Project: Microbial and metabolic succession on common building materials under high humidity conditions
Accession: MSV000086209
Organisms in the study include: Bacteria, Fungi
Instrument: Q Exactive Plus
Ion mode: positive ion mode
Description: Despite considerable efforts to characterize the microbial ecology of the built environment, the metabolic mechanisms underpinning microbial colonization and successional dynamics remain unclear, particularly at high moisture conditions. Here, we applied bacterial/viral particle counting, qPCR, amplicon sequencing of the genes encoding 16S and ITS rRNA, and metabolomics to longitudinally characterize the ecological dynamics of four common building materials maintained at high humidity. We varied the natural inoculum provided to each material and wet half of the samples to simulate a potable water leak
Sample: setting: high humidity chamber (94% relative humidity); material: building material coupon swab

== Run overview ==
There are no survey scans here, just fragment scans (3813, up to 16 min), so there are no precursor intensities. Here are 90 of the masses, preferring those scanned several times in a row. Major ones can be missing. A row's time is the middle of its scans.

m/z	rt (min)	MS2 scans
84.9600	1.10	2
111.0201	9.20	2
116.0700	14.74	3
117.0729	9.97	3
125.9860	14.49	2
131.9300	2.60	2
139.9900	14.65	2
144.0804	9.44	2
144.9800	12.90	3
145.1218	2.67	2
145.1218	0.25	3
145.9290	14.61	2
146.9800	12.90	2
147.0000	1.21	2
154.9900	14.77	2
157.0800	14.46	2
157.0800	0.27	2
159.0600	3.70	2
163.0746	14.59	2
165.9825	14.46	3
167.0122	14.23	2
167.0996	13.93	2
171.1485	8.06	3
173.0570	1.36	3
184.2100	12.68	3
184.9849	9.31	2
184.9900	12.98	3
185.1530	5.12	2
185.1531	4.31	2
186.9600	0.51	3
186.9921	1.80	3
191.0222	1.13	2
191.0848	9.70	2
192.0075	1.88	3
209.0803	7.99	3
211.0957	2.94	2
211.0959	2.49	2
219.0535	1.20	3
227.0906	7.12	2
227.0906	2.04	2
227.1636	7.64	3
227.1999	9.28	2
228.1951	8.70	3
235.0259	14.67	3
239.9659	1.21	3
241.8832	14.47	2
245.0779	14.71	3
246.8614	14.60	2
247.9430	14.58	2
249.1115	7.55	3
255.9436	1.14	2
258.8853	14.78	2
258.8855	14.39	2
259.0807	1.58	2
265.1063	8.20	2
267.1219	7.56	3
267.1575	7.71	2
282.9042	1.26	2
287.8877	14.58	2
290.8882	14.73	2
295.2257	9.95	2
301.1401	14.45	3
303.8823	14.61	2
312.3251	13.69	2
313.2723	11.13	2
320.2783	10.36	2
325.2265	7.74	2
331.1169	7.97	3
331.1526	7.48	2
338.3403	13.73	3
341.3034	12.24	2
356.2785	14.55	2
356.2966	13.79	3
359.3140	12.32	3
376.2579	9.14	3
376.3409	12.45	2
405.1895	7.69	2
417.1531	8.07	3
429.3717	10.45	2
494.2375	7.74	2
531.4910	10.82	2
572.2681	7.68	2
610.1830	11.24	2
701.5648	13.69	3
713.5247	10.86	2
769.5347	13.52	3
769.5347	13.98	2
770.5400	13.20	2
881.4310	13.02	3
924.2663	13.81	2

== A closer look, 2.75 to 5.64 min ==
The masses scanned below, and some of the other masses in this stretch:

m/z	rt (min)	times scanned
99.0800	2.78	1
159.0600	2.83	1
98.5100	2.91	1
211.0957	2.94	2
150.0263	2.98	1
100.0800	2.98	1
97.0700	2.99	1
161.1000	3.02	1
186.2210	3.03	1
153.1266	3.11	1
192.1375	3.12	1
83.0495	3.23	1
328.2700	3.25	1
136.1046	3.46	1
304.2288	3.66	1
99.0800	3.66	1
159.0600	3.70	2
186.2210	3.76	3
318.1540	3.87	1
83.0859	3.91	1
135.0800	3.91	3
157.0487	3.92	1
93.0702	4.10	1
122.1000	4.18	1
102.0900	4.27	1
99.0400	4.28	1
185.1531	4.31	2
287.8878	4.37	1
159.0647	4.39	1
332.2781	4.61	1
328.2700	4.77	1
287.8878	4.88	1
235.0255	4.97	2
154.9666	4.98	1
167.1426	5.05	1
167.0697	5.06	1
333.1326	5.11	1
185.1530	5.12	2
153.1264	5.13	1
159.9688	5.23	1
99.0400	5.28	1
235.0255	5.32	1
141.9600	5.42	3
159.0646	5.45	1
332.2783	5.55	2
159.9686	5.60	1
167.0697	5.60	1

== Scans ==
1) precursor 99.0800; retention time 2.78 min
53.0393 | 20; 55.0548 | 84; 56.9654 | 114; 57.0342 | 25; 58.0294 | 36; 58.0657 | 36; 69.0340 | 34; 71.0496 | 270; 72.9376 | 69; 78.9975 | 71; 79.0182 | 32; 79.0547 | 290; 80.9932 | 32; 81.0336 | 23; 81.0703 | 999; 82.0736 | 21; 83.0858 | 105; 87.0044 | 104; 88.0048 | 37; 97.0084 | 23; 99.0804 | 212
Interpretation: Composition C6H11O+; not identified further.
Peaks:
- 99.0804 = C6H11O+ (precursor)
- 81.0703 = C6H9+ (H2O lost)
- 71.0496 = C4H7O+ (C2H4 lost)
- 55.0548 = C4H7+ (C2H4O lost)

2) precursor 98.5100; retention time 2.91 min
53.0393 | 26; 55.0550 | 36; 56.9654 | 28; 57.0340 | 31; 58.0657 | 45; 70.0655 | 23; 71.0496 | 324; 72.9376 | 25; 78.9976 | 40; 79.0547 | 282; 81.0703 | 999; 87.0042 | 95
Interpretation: Formula: undetermined. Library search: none.

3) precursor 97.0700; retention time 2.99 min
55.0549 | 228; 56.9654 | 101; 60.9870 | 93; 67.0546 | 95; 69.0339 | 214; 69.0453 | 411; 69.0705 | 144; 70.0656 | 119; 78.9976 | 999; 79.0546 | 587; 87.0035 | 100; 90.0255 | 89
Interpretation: Formula: undetermined. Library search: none.

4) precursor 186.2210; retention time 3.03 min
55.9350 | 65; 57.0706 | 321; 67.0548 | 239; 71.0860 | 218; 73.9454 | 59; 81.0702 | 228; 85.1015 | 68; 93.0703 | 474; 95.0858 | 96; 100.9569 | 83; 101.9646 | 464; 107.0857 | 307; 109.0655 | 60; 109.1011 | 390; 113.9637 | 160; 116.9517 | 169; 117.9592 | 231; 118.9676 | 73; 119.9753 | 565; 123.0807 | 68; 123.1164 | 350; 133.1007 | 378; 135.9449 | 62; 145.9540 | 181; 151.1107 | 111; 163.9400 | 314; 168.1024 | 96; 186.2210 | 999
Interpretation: Tentative composition C12H28N+. Much of the strong signal is not assigned to this ion.

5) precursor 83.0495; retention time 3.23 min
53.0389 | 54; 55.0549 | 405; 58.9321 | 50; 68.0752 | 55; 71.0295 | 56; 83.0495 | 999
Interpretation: Composition C5H7O+; not identified further. May be an in-source fragment.
Peaks:
- 83.0495 = C5H7O+ (precursor)
- 55.0549 = C4H7+ (CO lost)
- 53.0389 = C4H5+ (CH2O lost)

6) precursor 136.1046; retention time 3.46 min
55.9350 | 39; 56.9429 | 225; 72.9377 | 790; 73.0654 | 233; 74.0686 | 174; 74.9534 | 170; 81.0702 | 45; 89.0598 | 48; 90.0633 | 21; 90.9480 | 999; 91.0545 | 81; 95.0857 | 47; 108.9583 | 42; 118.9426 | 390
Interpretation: Composition C6H15O3+; not identified further. The selected precursor is its M+1 isotope peak.

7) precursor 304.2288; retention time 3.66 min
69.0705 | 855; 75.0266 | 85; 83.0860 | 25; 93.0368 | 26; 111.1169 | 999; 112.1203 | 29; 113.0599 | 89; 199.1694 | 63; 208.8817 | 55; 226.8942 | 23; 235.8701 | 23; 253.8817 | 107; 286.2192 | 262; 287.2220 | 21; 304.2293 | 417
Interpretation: Losses from the precursor: H2O to 286.2192. Small ions: 113.0599 C6H9O2+, 111.1169 C8H15+, 69.0705 C5H9+. Tentative formulas, best first: C16H34NO2S+ 0.35. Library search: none.

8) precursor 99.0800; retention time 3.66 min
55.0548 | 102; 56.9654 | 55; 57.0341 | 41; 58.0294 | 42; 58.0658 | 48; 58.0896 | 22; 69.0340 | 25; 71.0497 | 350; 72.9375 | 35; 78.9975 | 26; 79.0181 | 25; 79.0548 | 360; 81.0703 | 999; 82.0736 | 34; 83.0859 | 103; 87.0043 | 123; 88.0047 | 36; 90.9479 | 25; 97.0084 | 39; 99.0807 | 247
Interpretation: Composition C6H11O+; not identified further.
Peaks:
- 99.0807 = C6H11O+ (precursor)
- 81.0703 = C6H9+ (H2O lost)
- 71.0497 = C4H7O+ (C2H4 lost)
- 57.0341 = C3H5O+ (C3H6 lost)
- 55.0548 = C4H7+ (C2H4O lost)

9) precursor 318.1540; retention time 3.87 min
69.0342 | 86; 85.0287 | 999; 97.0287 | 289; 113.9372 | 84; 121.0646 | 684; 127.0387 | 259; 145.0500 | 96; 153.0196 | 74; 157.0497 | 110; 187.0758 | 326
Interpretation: C14H20O7, seen as [M+NH4]+. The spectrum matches Salidroside, OCC1OC(OCCc2ccc(O)cc2)C(O)C(O)C1O (MSI level 2). The isomer 2-[4-(2-hydroxyethyl)phenoxy]-6-(hydroxymethyl)oxane-3,4,5-triol (OCCc1ccc(OC2OC(CO)C(O)C(O)C2O)cc1) fits about as well.
Peaks:
- 187.0758 = C12H11O2+
- 145.0500 = C6H9O4+
- 127.0387 = C6H7O3+
- 121.0646 = C8H9O+
- 97.0287 = C5H5O2+
- 85.0287 = C4H5O2+
- 69.0342 = C4H5O+

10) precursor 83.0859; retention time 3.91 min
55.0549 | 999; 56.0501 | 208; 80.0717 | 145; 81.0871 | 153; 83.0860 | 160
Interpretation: Ion C6H11+, likely [M+H-H2O]+ of C6H12O; structure open. This scan alone may not settle the call.
Peaks:
- 83.0860 = C6H11+ (precursor)
- 55.0549 = C4H7+ (C2H4 lost)
Possible structures for C6H12O [M+H-H2O]+ (probability):
- 3-Hexen-1-ol, CCC=CCCO, p=19%
- 1-hexen-3-ol, C=CC(O)CCC, p=8%
- Cyclohexanol, OC1CCCCC1, p=5%
- 3-Methyl-1-penten-3-ol, C=CC(C)(O)CC, p=3%
- other, p=65%

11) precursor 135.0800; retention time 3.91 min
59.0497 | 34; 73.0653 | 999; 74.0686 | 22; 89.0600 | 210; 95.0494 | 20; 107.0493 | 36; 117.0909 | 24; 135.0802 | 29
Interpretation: Composition C9H11O+; not identified further.

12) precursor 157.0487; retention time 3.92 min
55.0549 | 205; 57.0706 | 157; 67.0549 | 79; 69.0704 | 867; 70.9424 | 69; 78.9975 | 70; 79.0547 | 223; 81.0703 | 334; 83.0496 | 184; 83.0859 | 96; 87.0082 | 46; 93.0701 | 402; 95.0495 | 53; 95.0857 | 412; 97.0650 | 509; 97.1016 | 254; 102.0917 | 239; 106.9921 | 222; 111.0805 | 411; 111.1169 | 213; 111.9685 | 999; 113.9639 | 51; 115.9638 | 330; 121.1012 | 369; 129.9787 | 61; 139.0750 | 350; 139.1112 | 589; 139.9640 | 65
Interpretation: Tentative composition C7H9O4+. This scan alone may not settle the call. Much of the strong signal is not assigned to this ion.

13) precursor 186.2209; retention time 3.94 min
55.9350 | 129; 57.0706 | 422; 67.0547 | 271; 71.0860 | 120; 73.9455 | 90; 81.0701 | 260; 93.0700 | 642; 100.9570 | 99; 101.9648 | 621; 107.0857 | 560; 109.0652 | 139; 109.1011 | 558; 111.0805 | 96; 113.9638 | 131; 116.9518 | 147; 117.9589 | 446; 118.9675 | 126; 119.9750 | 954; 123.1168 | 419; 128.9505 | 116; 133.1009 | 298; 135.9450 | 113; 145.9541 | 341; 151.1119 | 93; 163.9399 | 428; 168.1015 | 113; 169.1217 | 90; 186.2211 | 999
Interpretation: Tentative composition C12H28N+. Much of the strong signal is not assigned to this ion.

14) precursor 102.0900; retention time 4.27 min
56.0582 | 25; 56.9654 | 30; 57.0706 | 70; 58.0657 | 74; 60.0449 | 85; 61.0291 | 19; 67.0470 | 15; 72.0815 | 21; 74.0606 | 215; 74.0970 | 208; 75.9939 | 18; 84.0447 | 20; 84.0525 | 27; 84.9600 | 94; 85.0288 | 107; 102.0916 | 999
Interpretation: Composition C5H12NO+; not identified further.
Peaks:
- 102.0916 = C5H12NO+ (precursor)
- 74.0970 = C4H12N+ (CO lost)
- 74.0606 = C3H8NO+ (C2H4 lost)
- 72.0815 = C4H10N+ (CH2O lost)
- 60.0449 = C2H6NO+ (C3H6 lost)
- 58.0657 = C3H8N+ (C2H4O lost)
- 57.0706 = C4H9+ (CH3NO lost)

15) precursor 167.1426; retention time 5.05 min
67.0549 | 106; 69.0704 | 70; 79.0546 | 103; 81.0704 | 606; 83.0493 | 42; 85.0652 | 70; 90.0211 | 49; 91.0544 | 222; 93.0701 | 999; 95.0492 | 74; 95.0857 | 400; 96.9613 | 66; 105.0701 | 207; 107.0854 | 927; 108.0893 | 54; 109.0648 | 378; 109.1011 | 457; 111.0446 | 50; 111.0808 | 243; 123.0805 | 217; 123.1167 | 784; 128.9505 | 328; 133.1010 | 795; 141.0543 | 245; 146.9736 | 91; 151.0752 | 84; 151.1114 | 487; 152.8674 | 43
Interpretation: Composition C11H19O+; not identified further.
Peaks:
- 151.1114 = C10H15O+ (CH4 lost)
- 133.1010 = C10H13+
- 123.1167 = C9H15+ (C2H4O lost)
- 123.0805 = C8H11O+ (C3H8 lost)
- 111.0808 = C7H11O+ (C4H8 lost)
- 109.1011 = C8H13+ (C3H6O lost)
- 109.0648 = C7H9O+ (C4H10 lost)
- 107.0854 = C8H11+ (C3H8O lost)
- 105.0701 = C8H9+
- 95.0857 = C7H11+ (C4H8O lost)
- 95.0492 = C6H7O+ (C5H12 lost)
- 93.0701 = C7H9+ (C4H10O lost)
- 91.0544 = C7H7+
- 85.0652 = C5H9O+ (C6H10 lost)
- 83.0493 = C5H7O+ (C6H12 lost)
- 81.0704 = C6H9+ (C5H10O lost)
- 79.0546 = C6H7+ (C5H12O lost)
- 69.0704 = C5H9+ (C6H10O lost)
- 67.0549 = C5H7+

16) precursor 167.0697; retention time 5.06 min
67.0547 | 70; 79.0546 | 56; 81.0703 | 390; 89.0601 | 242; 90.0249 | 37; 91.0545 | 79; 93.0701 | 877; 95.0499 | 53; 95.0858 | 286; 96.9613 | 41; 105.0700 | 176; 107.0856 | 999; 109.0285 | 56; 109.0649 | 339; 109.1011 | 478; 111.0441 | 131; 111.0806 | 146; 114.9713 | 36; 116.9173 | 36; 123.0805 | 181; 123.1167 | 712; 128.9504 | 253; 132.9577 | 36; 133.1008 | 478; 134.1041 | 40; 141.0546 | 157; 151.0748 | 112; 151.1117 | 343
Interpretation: Composition C9H11O3+; not identified further. May be an in-source fragment.
Peaks:
- 141.0546 = C7H9O3+ (C2H2 lost)
- 123.0805 = C8H11O+ (CO2 lost)
- 111.0806 = C7H11O+ (C2O2 lost)
- 111.0441 = C6H7O2+ (C3H4O lost)
- 109.0649 = C7H9O+ (C2H2O2 lost)
- 109.0285 = C6H5O2+ (C3H6O lost)
- 105.0700 = C8H9+ (CH2O3 lost)
- 95.0858 = C7H11+ (C2O3 lost)
- 95.0499 = C6H7O+ (C3H4O2 lost)
- 93.0701 = C7H9+ (C2H2O3 lost)
- 91.0545 = C7H7+ (C2H4O3 lost)
- 81.0703 = C6H9+ (C3H2O3 lost)
- 79.0546 = C6H7+ (C3H4O3 lost)
- 67.0547 = C5H7+

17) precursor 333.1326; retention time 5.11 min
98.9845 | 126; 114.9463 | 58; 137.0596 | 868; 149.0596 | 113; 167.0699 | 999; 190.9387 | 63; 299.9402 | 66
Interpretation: Composition C18H21O6+; not identified further.
Peaks:
- 167.0699 = C9H11O3+
- 149.0596 = C9H9O2+
- 137.0596 = C8H9O2+

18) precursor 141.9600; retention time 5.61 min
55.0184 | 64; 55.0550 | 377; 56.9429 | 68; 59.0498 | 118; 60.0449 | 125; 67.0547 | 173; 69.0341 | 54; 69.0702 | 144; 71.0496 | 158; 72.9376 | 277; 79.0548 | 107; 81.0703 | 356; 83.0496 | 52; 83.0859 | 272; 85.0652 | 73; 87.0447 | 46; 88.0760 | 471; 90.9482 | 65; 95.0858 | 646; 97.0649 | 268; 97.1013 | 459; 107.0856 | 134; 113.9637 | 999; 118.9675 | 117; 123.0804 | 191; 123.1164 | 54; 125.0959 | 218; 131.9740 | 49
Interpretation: Formula: undetermined. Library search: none.

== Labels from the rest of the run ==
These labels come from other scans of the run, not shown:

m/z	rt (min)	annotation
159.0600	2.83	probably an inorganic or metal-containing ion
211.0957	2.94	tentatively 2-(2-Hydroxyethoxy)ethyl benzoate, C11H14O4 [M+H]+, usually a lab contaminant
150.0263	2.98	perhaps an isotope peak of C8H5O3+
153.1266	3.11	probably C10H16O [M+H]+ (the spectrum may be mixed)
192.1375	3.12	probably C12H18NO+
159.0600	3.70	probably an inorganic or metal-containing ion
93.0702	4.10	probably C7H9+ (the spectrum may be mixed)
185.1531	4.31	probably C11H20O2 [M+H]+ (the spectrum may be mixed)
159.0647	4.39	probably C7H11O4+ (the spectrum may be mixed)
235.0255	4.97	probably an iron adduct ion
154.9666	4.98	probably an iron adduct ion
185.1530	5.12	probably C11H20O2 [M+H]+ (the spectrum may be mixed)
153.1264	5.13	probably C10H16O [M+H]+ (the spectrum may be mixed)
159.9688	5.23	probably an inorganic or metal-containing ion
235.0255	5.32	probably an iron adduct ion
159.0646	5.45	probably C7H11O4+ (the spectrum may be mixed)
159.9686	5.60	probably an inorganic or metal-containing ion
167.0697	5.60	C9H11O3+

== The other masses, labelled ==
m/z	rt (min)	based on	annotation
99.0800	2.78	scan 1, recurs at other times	C6H11O+ (perhaps background, or a peak's tail)
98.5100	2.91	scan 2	unknown
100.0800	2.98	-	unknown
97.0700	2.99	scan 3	unknown
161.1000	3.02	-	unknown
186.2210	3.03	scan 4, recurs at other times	tentatively C12H28N+ (the spectrum may be mixed) (perhaps background, or a peak's tail)
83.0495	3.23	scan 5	C5H7O+
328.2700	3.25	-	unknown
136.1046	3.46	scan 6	perhaps an isotope peak of C6H15O3+
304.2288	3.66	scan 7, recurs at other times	unknown (perhaps background, or a peak's tail)
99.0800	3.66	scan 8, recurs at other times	C6H11O+ (perhaps background, or a peak's tail)
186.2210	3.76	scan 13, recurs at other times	tentatively C12H28N+ (the spectrum may be mixed) (perhaps background, or a peak's tail)
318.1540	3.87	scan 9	putatively Salidroside or an isomer, C14H20O7 [M+NH4]+
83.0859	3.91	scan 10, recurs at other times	probably C6H12O [M+H-H2O]+ (perhaps background, or a peak's tail)
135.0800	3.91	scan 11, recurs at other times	probably C9H11O+ (perhaps background, or a peak's tail)
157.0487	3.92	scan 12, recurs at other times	tentatively C7H9O4+ (the spectrum may be mixed) (perhaps background, or a peak's tail)
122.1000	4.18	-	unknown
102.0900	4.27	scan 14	C5H12NO+
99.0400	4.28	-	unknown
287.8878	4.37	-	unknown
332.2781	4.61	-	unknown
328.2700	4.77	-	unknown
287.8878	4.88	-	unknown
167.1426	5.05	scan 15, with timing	probably [M+H-H2O]+ of the molecule that gives 185.1530 (C11H20O2)
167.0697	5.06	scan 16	C9H11O3+
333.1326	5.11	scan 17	C18H21O6+
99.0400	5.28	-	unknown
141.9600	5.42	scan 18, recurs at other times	unknown (perhaps background, or a peak's tail)
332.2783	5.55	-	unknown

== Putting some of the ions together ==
- At 5.12 min, 2 masses probably come from one molecule, C11H20O2: 185.1530 [M+H]+ and 167.1426 [M+H-H2O]+.